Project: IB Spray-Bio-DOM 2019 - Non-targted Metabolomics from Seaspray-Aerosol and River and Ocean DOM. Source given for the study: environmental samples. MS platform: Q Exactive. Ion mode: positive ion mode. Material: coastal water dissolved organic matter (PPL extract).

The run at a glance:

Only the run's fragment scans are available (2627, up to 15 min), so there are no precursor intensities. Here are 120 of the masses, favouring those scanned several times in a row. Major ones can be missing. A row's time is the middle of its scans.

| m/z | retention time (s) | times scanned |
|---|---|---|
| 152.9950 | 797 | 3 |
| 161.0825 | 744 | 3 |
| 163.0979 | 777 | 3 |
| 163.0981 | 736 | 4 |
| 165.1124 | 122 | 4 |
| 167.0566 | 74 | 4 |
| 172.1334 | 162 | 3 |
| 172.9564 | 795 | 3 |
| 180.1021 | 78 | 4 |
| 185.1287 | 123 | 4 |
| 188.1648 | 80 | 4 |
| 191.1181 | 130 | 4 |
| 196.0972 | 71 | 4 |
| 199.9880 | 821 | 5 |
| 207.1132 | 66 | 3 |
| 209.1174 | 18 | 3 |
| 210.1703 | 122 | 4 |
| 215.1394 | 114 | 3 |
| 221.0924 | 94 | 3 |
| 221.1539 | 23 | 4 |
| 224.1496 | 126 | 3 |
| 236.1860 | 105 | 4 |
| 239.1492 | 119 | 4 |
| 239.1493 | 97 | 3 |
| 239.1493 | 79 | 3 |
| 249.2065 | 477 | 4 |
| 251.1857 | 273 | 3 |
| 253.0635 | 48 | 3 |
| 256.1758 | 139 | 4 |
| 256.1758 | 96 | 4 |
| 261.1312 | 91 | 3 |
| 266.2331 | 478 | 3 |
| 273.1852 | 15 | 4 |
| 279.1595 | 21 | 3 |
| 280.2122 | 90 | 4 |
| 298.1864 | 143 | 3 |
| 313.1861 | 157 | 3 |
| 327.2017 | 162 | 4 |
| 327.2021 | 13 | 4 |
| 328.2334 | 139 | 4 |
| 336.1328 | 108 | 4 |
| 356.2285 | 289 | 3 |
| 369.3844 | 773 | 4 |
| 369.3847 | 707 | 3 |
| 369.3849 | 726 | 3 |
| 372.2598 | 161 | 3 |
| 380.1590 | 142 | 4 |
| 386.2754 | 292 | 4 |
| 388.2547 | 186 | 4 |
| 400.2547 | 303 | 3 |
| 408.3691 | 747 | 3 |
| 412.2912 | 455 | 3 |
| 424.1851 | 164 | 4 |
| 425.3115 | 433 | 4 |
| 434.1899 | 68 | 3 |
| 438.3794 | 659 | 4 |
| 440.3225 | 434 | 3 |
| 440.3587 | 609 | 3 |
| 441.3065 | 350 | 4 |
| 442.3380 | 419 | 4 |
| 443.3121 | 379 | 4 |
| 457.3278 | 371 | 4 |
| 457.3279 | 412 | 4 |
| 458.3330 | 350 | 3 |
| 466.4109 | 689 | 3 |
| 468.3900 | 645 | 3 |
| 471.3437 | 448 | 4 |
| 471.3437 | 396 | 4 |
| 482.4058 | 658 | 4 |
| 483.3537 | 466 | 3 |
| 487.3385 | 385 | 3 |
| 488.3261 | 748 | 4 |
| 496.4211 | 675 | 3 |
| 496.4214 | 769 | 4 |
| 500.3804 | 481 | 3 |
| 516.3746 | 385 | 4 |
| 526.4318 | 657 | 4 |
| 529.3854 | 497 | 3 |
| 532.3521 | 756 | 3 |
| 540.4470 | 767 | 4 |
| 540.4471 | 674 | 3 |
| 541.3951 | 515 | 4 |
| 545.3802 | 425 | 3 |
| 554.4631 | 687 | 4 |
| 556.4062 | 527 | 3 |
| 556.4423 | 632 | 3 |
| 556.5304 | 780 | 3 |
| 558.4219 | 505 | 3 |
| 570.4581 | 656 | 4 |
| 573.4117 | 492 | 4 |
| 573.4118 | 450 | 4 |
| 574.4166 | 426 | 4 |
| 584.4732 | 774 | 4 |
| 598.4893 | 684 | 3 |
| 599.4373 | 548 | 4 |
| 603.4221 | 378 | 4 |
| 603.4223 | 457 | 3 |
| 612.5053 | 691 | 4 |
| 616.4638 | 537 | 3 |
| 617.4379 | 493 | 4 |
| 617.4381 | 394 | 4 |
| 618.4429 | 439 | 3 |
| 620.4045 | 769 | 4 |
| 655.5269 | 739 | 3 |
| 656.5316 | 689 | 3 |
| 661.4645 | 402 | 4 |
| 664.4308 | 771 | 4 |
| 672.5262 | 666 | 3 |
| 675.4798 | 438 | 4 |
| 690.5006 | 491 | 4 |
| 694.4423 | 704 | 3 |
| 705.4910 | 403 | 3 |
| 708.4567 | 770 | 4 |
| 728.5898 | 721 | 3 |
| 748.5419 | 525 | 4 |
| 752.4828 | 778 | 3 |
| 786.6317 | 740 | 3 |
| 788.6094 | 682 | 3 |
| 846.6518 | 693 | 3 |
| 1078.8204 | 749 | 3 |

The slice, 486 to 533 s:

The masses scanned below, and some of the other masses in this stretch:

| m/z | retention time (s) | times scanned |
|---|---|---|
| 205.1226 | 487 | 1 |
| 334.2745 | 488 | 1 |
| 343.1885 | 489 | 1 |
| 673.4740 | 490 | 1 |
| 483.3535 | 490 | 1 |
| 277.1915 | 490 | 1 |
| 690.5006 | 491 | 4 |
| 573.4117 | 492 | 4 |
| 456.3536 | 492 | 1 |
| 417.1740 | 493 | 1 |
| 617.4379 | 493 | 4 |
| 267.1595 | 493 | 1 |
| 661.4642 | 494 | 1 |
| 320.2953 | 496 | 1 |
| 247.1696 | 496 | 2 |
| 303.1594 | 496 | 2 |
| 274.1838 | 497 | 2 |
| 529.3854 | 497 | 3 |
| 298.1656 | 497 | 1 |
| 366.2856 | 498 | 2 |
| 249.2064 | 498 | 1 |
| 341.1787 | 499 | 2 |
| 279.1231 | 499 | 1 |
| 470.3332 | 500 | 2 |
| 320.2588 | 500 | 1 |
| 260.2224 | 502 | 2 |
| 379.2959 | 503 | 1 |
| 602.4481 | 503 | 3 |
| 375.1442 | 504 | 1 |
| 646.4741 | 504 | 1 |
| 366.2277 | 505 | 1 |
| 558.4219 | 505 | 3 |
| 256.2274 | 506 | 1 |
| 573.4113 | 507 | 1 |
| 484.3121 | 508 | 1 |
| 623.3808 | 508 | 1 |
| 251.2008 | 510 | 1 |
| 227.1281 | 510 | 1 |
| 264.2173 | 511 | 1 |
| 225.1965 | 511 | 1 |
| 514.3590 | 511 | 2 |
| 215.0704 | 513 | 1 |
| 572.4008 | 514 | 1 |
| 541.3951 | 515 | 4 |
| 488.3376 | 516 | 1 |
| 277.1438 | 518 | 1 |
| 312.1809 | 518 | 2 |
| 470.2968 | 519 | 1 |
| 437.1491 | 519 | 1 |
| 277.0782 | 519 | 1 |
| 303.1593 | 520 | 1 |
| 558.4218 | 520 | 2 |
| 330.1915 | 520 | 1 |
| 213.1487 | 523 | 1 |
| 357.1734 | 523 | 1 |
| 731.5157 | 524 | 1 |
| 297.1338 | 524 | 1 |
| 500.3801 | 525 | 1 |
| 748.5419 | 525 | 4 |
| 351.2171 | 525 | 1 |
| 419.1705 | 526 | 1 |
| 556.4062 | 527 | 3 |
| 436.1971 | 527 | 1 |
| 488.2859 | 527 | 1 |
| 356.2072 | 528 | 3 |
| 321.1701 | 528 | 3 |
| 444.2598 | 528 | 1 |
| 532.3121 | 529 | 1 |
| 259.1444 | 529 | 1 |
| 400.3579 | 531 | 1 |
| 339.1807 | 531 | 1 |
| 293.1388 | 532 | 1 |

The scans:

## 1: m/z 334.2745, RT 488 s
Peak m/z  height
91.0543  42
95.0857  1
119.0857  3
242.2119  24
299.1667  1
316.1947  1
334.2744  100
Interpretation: C21H36NO2+; most likely C21H36NO2 as [M]+. No structure assigned. Confidence 0.92.
Peaks:
  m/z 91.0543 C7H7+
  m/z 119.0857 C9H11+
  m/z 242.2119 C14H28NO2+ loss of C7H8
  m/z 334.2744 C21H36NO2+ (precursor)
Candidates for C21H36NO2 [M]+, with the chance of each:
  C[N+](C)(CCCCCCCCCCCC(=O)O)Cc1ccccc1 (in silico), p=0.19
  benzyl-(2-decoxy-2-oxoethyl)-dimethylazanium, CCCCCCCCCCOC(=O)C[N+](C)(C)Cc1ccccc1, p=0.05
  something else, p=0.76

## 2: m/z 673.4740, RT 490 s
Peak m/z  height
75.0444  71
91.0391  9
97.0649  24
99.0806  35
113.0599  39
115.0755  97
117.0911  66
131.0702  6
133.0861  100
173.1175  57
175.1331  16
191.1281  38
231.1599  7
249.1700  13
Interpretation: C33H69O13+; most likely C33H68O13 as [M+H]+. No structure assigned. Confidence 0.82.
Peaks:
  m/z 75.0444 C3H7O2+
  m/z 91.0391 C3H7O3+
  m/z 97.0649 C6H9O+
  m/z 99.0806 C6H11O+
  m/z 113.0599 C6H9O2+
  m/z 115.0755 C6H11O2+
  m/z 117.0911 C6H13O2+
  m/z 131.0702 C6H11O3+
  m/z 173.1175 C9H17O3+
  m/z 175.1331 C9H19O3+
  m/z 191.1281 C9H19O4+
  m/z 231.1599 C12H23O4+
  m/z 249.1700 C12H25O5+
Candidates for C33H68O13 [M+H]+, with the chance of each:
  CC(COCC(C)OC(C)COCC(C)OC(C)CO)OCC(O)COCC(C)OCC(C)OC(C)COCC(C)OC(C)CO, p=0.10
  something else, p=0.90

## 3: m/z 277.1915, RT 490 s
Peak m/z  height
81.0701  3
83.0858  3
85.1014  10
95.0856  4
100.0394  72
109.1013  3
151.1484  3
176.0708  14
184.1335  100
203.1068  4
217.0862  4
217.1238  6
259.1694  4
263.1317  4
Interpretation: C16H25N2O2+; most likely C16H24N2O2 as [M+H]+. No structure assigned. Confidence 0.98. Likely class: Benzene and substituted derivatives.
Peaks:
  m/z 85.1014 C6H13+ loss of C10H12N2O2
  m/z 95.0856 C7H11+ loss of C9H14N2O2
  m/z 100.0394 C4H6NO2+ loss of C12H19N
  m/z 176.0708 C10H10NO2+ loss of C6H15N
  m/z 184.1335 C10H18NO2+ loss of C6H7N
Candidates for C16H24N2O2 [M+H]+, with the chance of each:
  N-hexyl-N'-phenylbutanediamide, CCCCCCNC(=O)CCC(=O)Nc1ccccc1, p=0.33
  something else, p=0.67

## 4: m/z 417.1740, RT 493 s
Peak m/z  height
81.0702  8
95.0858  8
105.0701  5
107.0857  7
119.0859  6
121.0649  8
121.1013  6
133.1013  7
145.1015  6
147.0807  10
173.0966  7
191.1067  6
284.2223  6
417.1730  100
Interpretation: Best ion formula, uncertain: C17H30NaO10+. Another ion of the same compound would help confirm this. Confidence 0.73.
Peaks:
  m/z 81.0702 C6H9+
  m/z 95.0858 C7H11+
  m/z 105.0701 C8H9+
  m/z 107.0857 C8H11+
  m/z 119.0859 C9H11+
  m/z 121.0649 C8H9O+
  m/z 121.1013 C9H13+
  m/z 145.1015 C11H13+
  m/z 147.0807 C10H11O+
  m/z 173.0966 C12H13O+
  m/z 191.1067 C12H15O2+
  m/z 417.1730 C17H30NaO10+ (precursor)

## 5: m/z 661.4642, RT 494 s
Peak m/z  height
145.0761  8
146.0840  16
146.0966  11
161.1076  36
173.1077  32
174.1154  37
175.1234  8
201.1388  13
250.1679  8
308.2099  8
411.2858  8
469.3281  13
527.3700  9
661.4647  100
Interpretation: Candidate ion formulas, none certain: C34H65N2O10+, score 0.14. Fragments with one fitting formula: 173.1077 C11H13N2+, 161.1076 C10H13N2+, 146.0966 C10H12N+, 145.0761 C9H9N2+.

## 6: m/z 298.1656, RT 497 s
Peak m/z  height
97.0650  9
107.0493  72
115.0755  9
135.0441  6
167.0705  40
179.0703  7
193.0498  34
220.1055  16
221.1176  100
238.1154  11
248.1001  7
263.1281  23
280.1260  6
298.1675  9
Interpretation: C15H24NO5+; most likely C15H20O5 as [M+NH4]+. No structure assigned. Confidence 0.97.
Peaks:
  m/z 97.0650 C6H9O+
  m/z 107.0493 C7H7O+ loss of C8H17NO4
  m/z 115.0755 C6H11O2+ loss of C9H13NO3
  m/z 135.0441 C8H7O2+ loss of C7H17NO3
  m/z 167.0705 C9H11O3+ loss of C6H13NO2
  m/z 179.0703 C10H11O3+ loss of C5H13NO2
  m/z 221.1176 C13H17O3+ loss of C2H7NO2
  m/z 263.1281 C15H19O4+ loss of H2O + NH3
  m/z 298.1675 C15H24NO5+ (precursor)

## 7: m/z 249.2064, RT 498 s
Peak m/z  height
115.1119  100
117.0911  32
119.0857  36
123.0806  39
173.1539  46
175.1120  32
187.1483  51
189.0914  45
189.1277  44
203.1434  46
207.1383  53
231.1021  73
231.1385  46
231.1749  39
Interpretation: C13H29O4+; most likely C13H28O4 as [M+H]+. No structure assigned.

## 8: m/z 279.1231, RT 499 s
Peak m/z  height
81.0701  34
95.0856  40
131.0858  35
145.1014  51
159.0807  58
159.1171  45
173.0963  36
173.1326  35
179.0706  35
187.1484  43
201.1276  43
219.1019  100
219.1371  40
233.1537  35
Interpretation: Ion formula C15H19O5+; adduct and structure open. Confidence 1.00.
Peaks:
  m/z 81.0701 C6H9+ loss of C9H10O5
  m/z 95.0856 C7H11+ loss of C8H8O5
  m/z 131.0858 C10H11+ loss of C5H8O5
  m/z 145.1014 C11H13+ loss of C4H6O5
  m/z 159.0807 C11H11O+ loss of C4H8O4
  m/z 159.1171 C12H15+ loss of C3H4O5
  m/z 173.0963 C12H13O+ loss of C3H6O4
  m/z 173.1326 C13H17+ loss of C2H2O5
  m/z 179.0706 C10H11O3+ loss of C5H8O2
  m/z 201.1276 C14H17O+ loss of CH2O4
  m/z 219.1019 C13H15O3+ loss of C2H4O2

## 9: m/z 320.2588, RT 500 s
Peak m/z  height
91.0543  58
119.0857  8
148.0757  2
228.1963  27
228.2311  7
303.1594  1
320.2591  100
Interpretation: Ion formula C20H34NO2+; adduct and structure open. Confidence 1.00.
Peaks:
  m/z 91.0543 C7H7+
  m/z 119.0857 C9H11+
  m/z 148.0757 C9H10NO+ loss of C11H24O
  m/z 228.1963 C13H26NO2+ loss of C7H8
  m/z 320.2591 C20H34NO2+ (precursor)
Candidates for C20H34NO2 [M]+, with the chance of each:
  C[N+](C)(CCCCCCCCCCC(=O)O)Cc1ccccc1 (in silico), p=0.20
  something else, p=0.80

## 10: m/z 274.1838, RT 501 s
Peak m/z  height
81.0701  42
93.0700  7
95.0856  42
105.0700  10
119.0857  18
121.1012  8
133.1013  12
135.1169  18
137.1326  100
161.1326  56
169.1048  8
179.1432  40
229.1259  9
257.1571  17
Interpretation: Ion formula C14H28NO2S+; adduct and structure open. Confidence 0.96.
Peaks:
  m/z 81.0701 C6H9+ loss of C8H19NO2S
  m/z 93.0700 C7H9+
  m/z 95.0856 C7H11+ loss of C7H17NO2S
  m/z 105.0700 C8H9+
  m/z 119.0857 C9H11+
  m/z 121.1012 C9H13+
  m/z 135.1169 C10H15+
  m/z 137.1326 C10H17+ loss of C4H11NO2S
  m/z 161.1326 C12H17+
  m/z 169.1048 C10H17S+ loss of C4H11NO2
  m/z 179.1432 C12H19O+
  m/z 229.1259 C12H21O2S+ loss of C2H7N
  m/z 257.1571 C14H25O2S+ loss of NH3

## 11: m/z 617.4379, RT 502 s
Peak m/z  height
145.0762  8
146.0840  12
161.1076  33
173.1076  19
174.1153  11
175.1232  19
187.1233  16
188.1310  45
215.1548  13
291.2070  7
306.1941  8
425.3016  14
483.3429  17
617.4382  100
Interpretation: Candidate ion formulas, none certain: C32H61N2O9+, score 0.14. Fragments with one fitting formula: 173.1076 C11H13N2+, 161.1076 C10H13N2+, 145.0762 C9H9N2+.

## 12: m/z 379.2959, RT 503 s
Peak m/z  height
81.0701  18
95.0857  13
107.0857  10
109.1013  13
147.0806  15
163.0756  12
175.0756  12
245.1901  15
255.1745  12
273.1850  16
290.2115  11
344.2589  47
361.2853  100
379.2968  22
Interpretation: C22H39N2O3+; most likely C22H38N2O3 as [M+H]+. No structure assigned. Confidence 0.88.
Peaks:
  m/z 81.0701 C6H9+
  m/z 95.0857 C7H11+
  m/z 107.0857 C8H11+
  m/z 109.1013 C8H13+
  m/z 147.0806 C10H11O+
  m/z 163.0756 C10H11O2+
  m/z 175.0756 C11H11O2+
  m/z 245.1901 C17H25O+ loss of C5H14N2O2
  m/z 290.2115 C18H28NO2+ loss of C4H11NO
  m/z 344.2589 C22H34NO2+ loss of H2O + NH3
  m/z 361.2853 C22H37N2O2+ loss of H2O
  m/z 379.2968 C22H39N2O3+ (precursor)

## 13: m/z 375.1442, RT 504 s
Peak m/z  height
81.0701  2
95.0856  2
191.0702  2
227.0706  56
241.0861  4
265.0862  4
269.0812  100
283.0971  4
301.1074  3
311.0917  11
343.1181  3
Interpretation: C20H23O7+; most likely C20H22O7 as [M+H]+. No structure assigned. Confidence 0.82.
Peaks:
  m/z 227.0706 C14H11O3+ loss of C6H12O4
  m/z 241.0861 C15H13O3+ loss of C5H10O4
  m/z 265.0862 C17H13O3+
  m/z 269.0812 C16H13O4+ loss of C4H10O3
  m/z 311.0917 C18H15O5+

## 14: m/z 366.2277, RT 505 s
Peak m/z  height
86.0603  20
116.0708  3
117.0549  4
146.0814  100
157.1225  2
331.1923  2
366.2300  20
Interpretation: Ion formula C20H32NO5+; adduct and structure open. Confidence 0.97. Likely class: Prenol lipids.
Peaks:
  m/z 86.0603 C4H8NO+
  m/z 146.0814 C6H12NO3+
  m/z 366.2300 C20H32NO5+ (precursor)

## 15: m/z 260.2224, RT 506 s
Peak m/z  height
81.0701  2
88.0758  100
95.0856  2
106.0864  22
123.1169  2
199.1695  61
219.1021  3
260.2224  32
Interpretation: C14H30NO3+; most likely C14H29NO3 as [M+H]+. No structure assigned. Confidence 0.99. Likely class: Fatty Acyls.
Peaks:
  m/z 88.0758 C4H10NO+ loss of C10H20O2
  m/z 106.0864 C4H12NO2+ loss of C10H18O
  m/z 199.1695 C12H23O2+ loss of C2H7NO
  m/z 260.2224 C14H30NO3+ (precursor)

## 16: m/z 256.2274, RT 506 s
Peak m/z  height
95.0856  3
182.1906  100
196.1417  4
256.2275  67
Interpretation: C15H30NO2+; most likely C15H29NO2 as [M+H]+. No structure assigned. Confidence 0.71.
Peaks:
  m/z 182.1906 C12H24N+ loss of C3H6O2
  m/z 256.2275 C15H30NO2+ (precursor)

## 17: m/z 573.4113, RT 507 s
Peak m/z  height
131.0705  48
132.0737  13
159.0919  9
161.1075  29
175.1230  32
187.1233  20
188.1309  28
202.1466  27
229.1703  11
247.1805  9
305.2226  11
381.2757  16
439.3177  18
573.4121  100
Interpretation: Best ion formula, uncertain: C30H57N2O8+. Confidence 0.54.
Peaks:
  m/z 131.0705 C6H11O3+
  m/z 159.0919 C10H11N2+
  m/z 161.1075 C10H13N2+
  m/z 175.1230 C11H15N2+
  m/z 187.1233 C12H15N2+
  m/z 188.1309 C12H16N2+•
  m/z 202.1466 C13H18N2+•
  m/z 229.1703 C15H21N2+
  m/z 247.1805 C15H23N2O+
  m/z 305.2226 C18H29N2O2+
  m/z 381.2757 C21H37N2O4+ loss of C9H20O4
  m/z 439.3177 C24H43N2O5+ loss of C6H14O3
  m/z 573.4121 C30H57N2O8+ (precursor)

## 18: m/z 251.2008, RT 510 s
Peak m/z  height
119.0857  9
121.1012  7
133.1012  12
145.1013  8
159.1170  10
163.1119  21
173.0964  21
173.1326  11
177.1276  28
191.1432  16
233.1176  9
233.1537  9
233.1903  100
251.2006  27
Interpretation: C16H27O2+; most likely C16H26O2 as [M+H]+. No structure assigned. Confidence 0.82.
Peaks:
  m/z 119.0857 C9H11+ loss of C7H16O2
  m/z 121.1012 C9H13+ loss of C7H14O2
  m/z 163.1119 C11H15O+ loss of C5H12O
  m/z 173.1326 C13H17+
  m/z 177.1276 C12H17O+ loss of C4H10O
  m/z 191.1432 C13H19O+ loss of C3H8O
  m/z 233.1903 C16H25O+ loss of H2O
  m/z 251.2006 C16H27O2+ (precursor)

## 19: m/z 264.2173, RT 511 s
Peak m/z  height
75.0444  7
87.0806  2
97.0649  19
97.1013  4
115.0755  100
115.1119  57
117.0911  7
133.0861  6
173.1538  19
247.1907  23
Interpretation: C13H30NO4+; most likely C13H26O4 as [M+NH4]+. No structure assigned. Confidence 0.98.
Peaks:
  m/z 75.0444 C3H7O2+ loss of C10H23NO2
  m/z 97.0649 C6H9O+
  m/z 97.1013 C7H13+
  m/z 115.0755 C6H11O2+
  m/z 115.1119 C7H15O+ loss of C6H15NO3
  m/z 117.0911 C6H13O2+ loss of C7H17NO2
  m/z 173.1538 C10H21O2+ loss of C3H9NO2
  m/z 247.1907 C13H27O4+ loss of NH3

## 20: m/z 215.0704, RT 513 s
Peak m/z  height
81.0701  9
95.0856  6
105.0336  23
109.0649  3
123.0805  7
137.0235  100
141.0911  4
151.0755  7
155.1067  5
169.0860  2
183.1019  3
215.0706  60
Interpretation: Likely 2,4-Dihydroxybenzophenone, O=C(c1ccccc1)c1ccc(O)cc1O (C13H10O3, [M+H]+). Confidence 0.70. Likely class: Benzene and substituted derivatives.
Peaks:
  m/z 105.0336 C7H5O+ benzoyl
  m/z 137.0235 C7H5O3+ (piece *C(=O)c1ccc(O)cc1O)
  m/z 215.0706 C13H11O3+ (precursor)
Candidates for C13H10O3 [M+H]+, with the chance of each:
  2,4-Dihydroxybenzophenone, O=C(c1ccccc1)c1ccc(O)cc1O, p=0.70
  something else, p=0.30

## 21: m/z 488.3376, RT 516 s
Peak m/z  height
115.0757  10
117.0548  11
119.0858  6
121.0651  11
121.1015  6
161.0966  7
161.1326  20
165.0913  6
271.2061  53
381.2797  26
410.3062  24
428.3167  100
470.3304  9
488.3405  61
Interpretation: Ion formula C29H46NO5+; adduct and structure open. Confidence 1.00. Likely class: Steroids and steroid derivatives.
Peaks:
  m/z 115.0757 C6H11O2+
  m/z 117.0548 C5H9O3+
  m/z 119.0858 C9H11+
  m/z 121.0651 C8H9O+
  m/z 121.1015 C9H13+
  m/z 161.0966 C11H13O+
  m/z 161.1326 C12H17+
  m/z 165.0913 C10H13O2+
  m/z 271.2061 C19H27O+
  m/z 381.2797 C26H37O2+ loss of C3H9NO3
  m/z 410.3062 C27H40NO2+ loss of C2H6O3
  m/z 428.3167 C27H42NO3+ loss of C2H4O2
  m/z 488.3405 C29H46NO5+ (precursor)

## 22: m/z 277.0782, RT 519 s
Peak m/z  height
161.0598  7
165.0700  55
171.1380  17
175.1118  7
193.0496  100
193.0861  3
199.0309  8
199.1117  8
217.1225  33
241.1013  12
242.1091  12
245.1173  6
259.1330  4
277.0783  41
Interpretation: Best ion formula, uncertain: C19H14Cl+.

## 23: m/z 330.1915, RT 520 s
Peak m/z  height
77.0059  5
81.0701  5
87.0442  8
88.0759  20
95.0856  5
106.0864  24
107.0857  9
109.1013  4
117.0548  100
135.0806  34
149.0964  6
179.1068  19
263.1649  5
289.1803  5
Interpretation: Ion formula C16H28NO6+; adduct and structure open. Confidence 1.00.
Peaks:
  m/z 81.0701 C6H9+
  m/z 87.0442 C4H7O2+
  m/z 95.0856 C7H11+
  m/z 107.0857 C8H11+
  m/z 109.1013 C8H13+
  m/z 117.0548 C5H9O3+
  m/z 135.0806 C9H11O+ loss of C7H17NO5
  m/z 149.0964 C10H13O+ loss of C6H15NO5
  m/z 179.1068 C11H15O2+ loss of C5H13NO4

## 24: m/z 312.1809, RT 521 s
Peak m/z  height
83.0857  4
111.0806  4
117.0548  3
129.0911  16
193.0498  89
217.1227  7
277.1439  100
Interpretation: C16H26NO5+; most likely C16H22O5 as [M+NH4]+. No structure assigned. Confidence 0.98.
Peaks:
  m/z 83.0857 C6H11+
  m/z 111.0806 C7H11O+
  m/z 129.0911 C7H13O2+ loss of C9H13NO3
  m/z 217.1227 C14H17O2+
  m/z 277.1439 C16H21O4+ loss of H2O + NH3

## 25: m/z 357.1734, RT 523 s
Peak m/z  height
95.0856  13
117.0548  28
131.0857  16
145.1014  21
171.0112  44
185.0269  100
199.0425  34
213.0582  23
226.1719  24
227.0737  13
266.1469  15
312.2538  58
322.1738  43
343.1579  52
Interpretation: C18H29O5S+; most likely C18H28O5S as [M+H]+. No structure assigned. Confidence 0.95.
Peaks:
  m/z 95.0856 C7H11+
  m/z 117.0548 C5H9O3+
  m/z 131.0857 C10H11+
  m/z 145.1014 C11H13+
  m/z 171.0112 C7H7O3S+ loss of C11H22O2
  m/z 185.0269 C8H9O3S+ loss of C10H20O2
  m/z 199.0425 C9H11O3S+ loss of C9H18O2
  m/z 213.0582 C10H13O3S+ loss of C8H16O2
  m/z 226.1719 C17H22+•
  m/z 227.0737 C11H15O3S+ loss of C7H14O2
  m/z 343.1579 C17H27O5S+ loss of CH2

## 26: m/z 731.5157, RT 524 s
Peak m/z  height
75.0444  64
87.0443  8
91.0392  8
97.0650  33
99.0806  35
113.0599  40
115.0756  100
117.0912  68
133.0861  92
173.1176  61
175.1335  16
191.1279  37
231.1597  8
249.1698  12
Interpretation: C36H75O14+; most likely C36H74O14 as [M+H]+. No structure assigned. Confidence 0.71.
Peaks:
  m/z 75.0444 C3H7O2+
  m/z 87.0443 C4H7O2+
  m/z 91.0392 C3H7O3+
  m/z 97.0650 C6H9O+
  m/z 99.0806 C6H11O+
  m/z 113.0599 C6H9O2+
  m/z 115.0756 C6H11O2+
  m/z 117.0912 C6H13O2+
  m/z 173.1176 C9H17O3+
  m/z 175.1335 C9H19O3+
  m/z 191.1279 C9H19O4+
  m/z 231.1597 C12H23O4+
  m/z 249.1698 C12H25O5+

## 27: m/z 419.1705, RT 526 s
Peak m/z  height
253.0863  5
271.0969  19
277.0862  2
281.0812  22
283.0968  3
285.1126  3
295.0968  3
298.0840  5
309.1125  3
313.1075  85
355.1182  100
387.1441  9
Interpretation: C22H27O8+; most likely C22H26O8 as [M+H]+. No structure assigned. Confidence 0.84.
Peaks:
  m/z 253.0863 C16H13O3+ loss of C6H14O5
  m/z 271.0969 C16H15O4+ loss of C6H12O4
  m/z 313.1075 C18H17O5+ loss of C4H10O3
  m/z 355.1182 C20H19O6+
  m/z 387.1441 C21H23O7+ loss of CH4O

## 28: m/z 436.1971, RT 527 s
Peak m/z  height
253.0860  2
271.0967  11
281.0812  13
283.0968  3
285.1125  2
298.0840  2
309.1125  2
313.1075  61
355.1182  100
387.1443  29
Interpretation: Comes out with scan 27, and the two masses fit one molecule, C22H26O8, as [M+H]+ there and [M+NH4]+ here. The ion is then C22H30NO8+.
Peaks:
  m/z 271.0967 C16H15O4+ loss of C6H15NO4
  m/z 355.1182 C20H19O6+
  m/z 387.1443 C21H23O7+

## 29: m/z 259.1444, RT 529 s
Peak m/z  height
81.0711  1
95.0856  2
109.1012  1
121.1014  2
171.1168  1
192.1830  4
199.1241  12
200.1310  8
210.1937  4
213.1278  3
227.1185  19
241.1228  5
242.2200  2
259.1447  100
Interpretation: Best ion formula, uncertain: C15H19N2O2+. Confidence 0.84.
Peaks:
  m/z 95.0856 C7H11+ loss of C8H8N2O2
  m/z 109.1012 C8H13+ loss of C7H6N2O2
  m/z 121.1014 C9H13+ loss of C6H6N2O2
  m/z 171.1168 C13H15+ loss of C2H4N2O2
  m/z 199.1241 C13H15N2+ loss of C2H4O2
  m/z 200.1310 C13H16N2+•
  m/z 227.1185 C14H15N2O+ loss of CH4O
  m/z 259.1447 C15H19N2O2+ (precursor)

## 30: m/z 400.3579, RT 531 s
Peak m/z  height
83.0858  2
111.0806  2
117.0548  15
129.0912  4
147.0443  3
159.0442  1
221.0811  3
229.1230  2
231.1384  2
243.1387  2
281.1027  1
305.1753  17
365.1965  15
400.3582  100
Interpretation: Fragments with one fitting formula: 129.0912 C7H13O2+, 117.0548 C5H9O3+, 111.0806 C7H11O+, 83.0858 C6H11+.

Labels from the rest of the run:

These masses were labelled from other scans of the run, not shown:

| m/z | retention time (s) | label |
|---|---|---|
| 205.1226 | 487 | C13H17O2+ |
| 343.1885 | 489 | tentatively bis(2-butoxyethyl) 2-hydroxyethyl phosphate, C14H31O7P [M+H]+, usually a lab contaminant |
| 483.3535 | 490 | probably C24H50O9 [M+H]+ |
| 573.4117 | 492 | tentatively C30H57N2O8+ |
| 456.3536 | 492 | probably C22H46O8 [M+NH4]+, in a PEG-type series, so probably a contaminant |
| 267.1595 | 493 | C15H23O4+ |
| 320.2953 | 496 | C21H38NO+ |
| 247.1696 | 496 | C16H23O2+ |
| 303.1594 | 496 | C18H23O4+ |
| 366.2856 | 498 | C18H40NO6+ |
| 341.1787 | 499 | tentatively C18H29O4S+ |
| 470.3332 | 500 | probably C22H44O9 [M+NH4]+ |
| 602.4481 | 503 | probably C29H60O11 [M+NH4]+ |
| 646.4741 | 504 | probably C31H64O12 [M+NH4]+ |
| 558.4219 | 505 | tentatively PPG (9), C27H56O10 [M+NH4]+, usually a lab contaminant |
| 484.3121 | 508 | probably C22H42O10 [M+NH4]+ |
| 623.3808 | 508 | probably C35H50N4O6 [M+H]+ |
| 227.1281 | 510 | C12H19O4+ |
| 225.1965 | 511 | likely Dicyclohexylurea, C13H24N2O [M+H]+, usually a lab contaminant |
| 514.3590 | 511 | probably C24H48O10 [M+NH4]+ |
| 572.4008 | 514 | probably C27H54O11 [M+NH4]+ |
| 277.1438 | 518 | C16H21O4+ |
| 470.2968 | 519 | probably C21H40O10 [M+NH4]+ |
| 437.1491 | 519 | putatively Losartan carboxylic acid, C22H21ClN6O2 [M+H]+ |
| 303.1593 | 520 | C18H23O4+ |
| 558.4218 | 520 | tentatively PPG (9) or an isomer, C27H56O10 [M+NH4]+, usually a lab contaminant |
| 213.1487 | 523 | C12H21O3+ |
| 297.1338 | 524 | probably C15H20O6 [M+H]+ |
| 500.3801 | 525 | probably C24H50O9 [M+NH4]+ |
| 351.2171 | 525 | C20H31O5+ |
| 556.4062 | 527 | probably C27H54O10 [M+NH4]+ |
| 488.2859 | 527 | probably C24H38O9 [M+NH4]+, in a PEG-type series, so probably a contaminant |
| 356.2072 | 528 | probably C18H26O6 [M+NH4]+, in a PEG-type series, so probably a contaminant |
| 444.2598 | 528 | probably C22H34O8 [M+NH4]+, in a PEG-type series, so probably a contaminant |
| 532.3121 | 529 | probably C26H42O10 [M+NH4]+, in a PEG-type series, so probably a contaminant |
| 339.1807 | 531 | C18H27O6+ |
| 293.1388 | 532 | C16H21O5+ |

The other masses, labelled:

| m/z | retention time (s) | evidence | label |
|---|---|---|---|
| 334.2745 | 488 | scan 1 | probably C21H36NO2 [M]+ |
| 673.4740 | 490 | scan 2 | probably C33H68O13 [M+H]+ |
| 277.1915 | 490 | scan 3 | probably C16H24N2O2 [M+H]+ |
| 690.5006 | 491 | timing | probably [M+NH4]+ of the molecule that gives 673.4740 (C33H68O13) |
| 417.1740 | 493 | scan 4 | tentatively C17H30NaO10+ |
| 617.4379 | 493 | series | probably a PEG-type polymer or detergent, in a series 44.026 Da apart in neutral mass |
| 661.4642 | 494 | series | probably a PEG-type polymer or detergent, in a series 44.026 Da apart in neutral mass |
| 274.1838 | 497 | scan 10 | C14H28NO2S+ |
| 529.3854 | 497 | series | probably a PEG-type polymer or detergent, in a series 44.026 Da apart in neutral mass |
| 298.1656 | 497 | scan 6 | probably C15H20O5 [M+NH4]+ |
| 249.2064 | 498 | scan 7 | probably C13H28O4 [M+H]+ |
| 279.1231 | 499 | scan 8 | C15H19O5+ |
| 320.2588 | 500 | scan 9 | C20H34NO2+ |
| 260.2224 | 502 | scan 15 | probably C14H29NO3 [M+H]+ |
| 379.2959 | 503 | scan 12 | probably C22H38N2O3 [M+H]+ |
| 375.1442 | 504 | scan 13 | probably C20H22O7 [M+H]+ |
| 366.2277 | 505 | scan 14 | C20H32NO5+ |
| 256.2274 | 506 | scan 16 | probably C15H29NO2 [M+H]+ |
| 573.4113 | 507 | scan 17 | tentatively C30H57N2O8+ |
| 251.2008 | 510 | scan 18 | probably C16H26O2 [M+H]+ |
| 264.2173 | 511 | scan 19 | probably C13H26O4 [M+NH4]+ |
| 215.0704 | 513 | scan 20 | likely 2,4-Dihydroxybenzophenone, C13H10O3 [M+H]+, usually a lab contaminant |
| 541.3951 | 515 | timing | probably [M+H]+ of the molecule that gives 558.4218 (tentatively PPG (9) or an isomer), usually a lab contaminant |
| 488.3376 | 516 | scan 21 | C29H46NO5+ |
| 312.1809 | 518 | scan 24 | probably C16H22O5 [M+NH4]+, in a PEG-type series, so probably a contaminant |
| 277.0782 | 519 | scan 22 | tentatively C19H14Cl+ |
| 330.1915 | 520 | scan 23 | C16H28NO6+ |
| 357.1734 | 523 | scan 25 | probably C18H28O5S [M+H]+ |
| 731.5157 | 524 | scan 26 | probably C36H74O14 [M+H]+ |
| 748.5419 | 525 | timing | probably [M+NH4]+ of the molecule that gives 731.5157 (C36H74O14) |
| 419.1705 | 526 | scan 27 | probably C22H26O8 [M+H]+ |
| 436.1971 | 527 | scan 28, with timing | probably [M+NH4]+ of the molecule that gives 419.1705 (C22H26O8) |
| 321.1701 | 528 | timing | probably [M+H-H2O]+ of the molecule that gives 356.2072 (C18H26O6), in a PEG-type series, so probably a contaminant |
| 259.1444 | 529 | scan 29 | tentatively C15H19N2O2+ |
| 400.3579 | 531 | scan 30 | unknown |

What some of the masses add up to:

- At 490 s, 2 masses probably come from one molecule, C33H68O13: 673.4740 [M+H]+ and 690.5006 [M+NH4]+.
- At 520 s, 2 masses probably come from one molecule, tentatively PPG (9) or an isomer (C27H56O10), usually a lab contaminant: 558.4218 [M+NH4]+ and 541.3951 [M+H]+.
- At 524 s, 2 masses probably come from one molecule, C36H74O14: 731.5157 [M+H]+ and 748.5419 [M+NH4]+.
- At 526 s, 2 masses probably come from one molecule, C22H26O8: 419.1705 [M+H]+ and 436.1971 [M+NH4]+.
- At 528 s, 2 masses probably come from one molecule, C18H26O6, in a PEG-type series, so probably a contaminant: 356.2072 [M+NH4]+ and 321.1701 [M+H-H2O]+.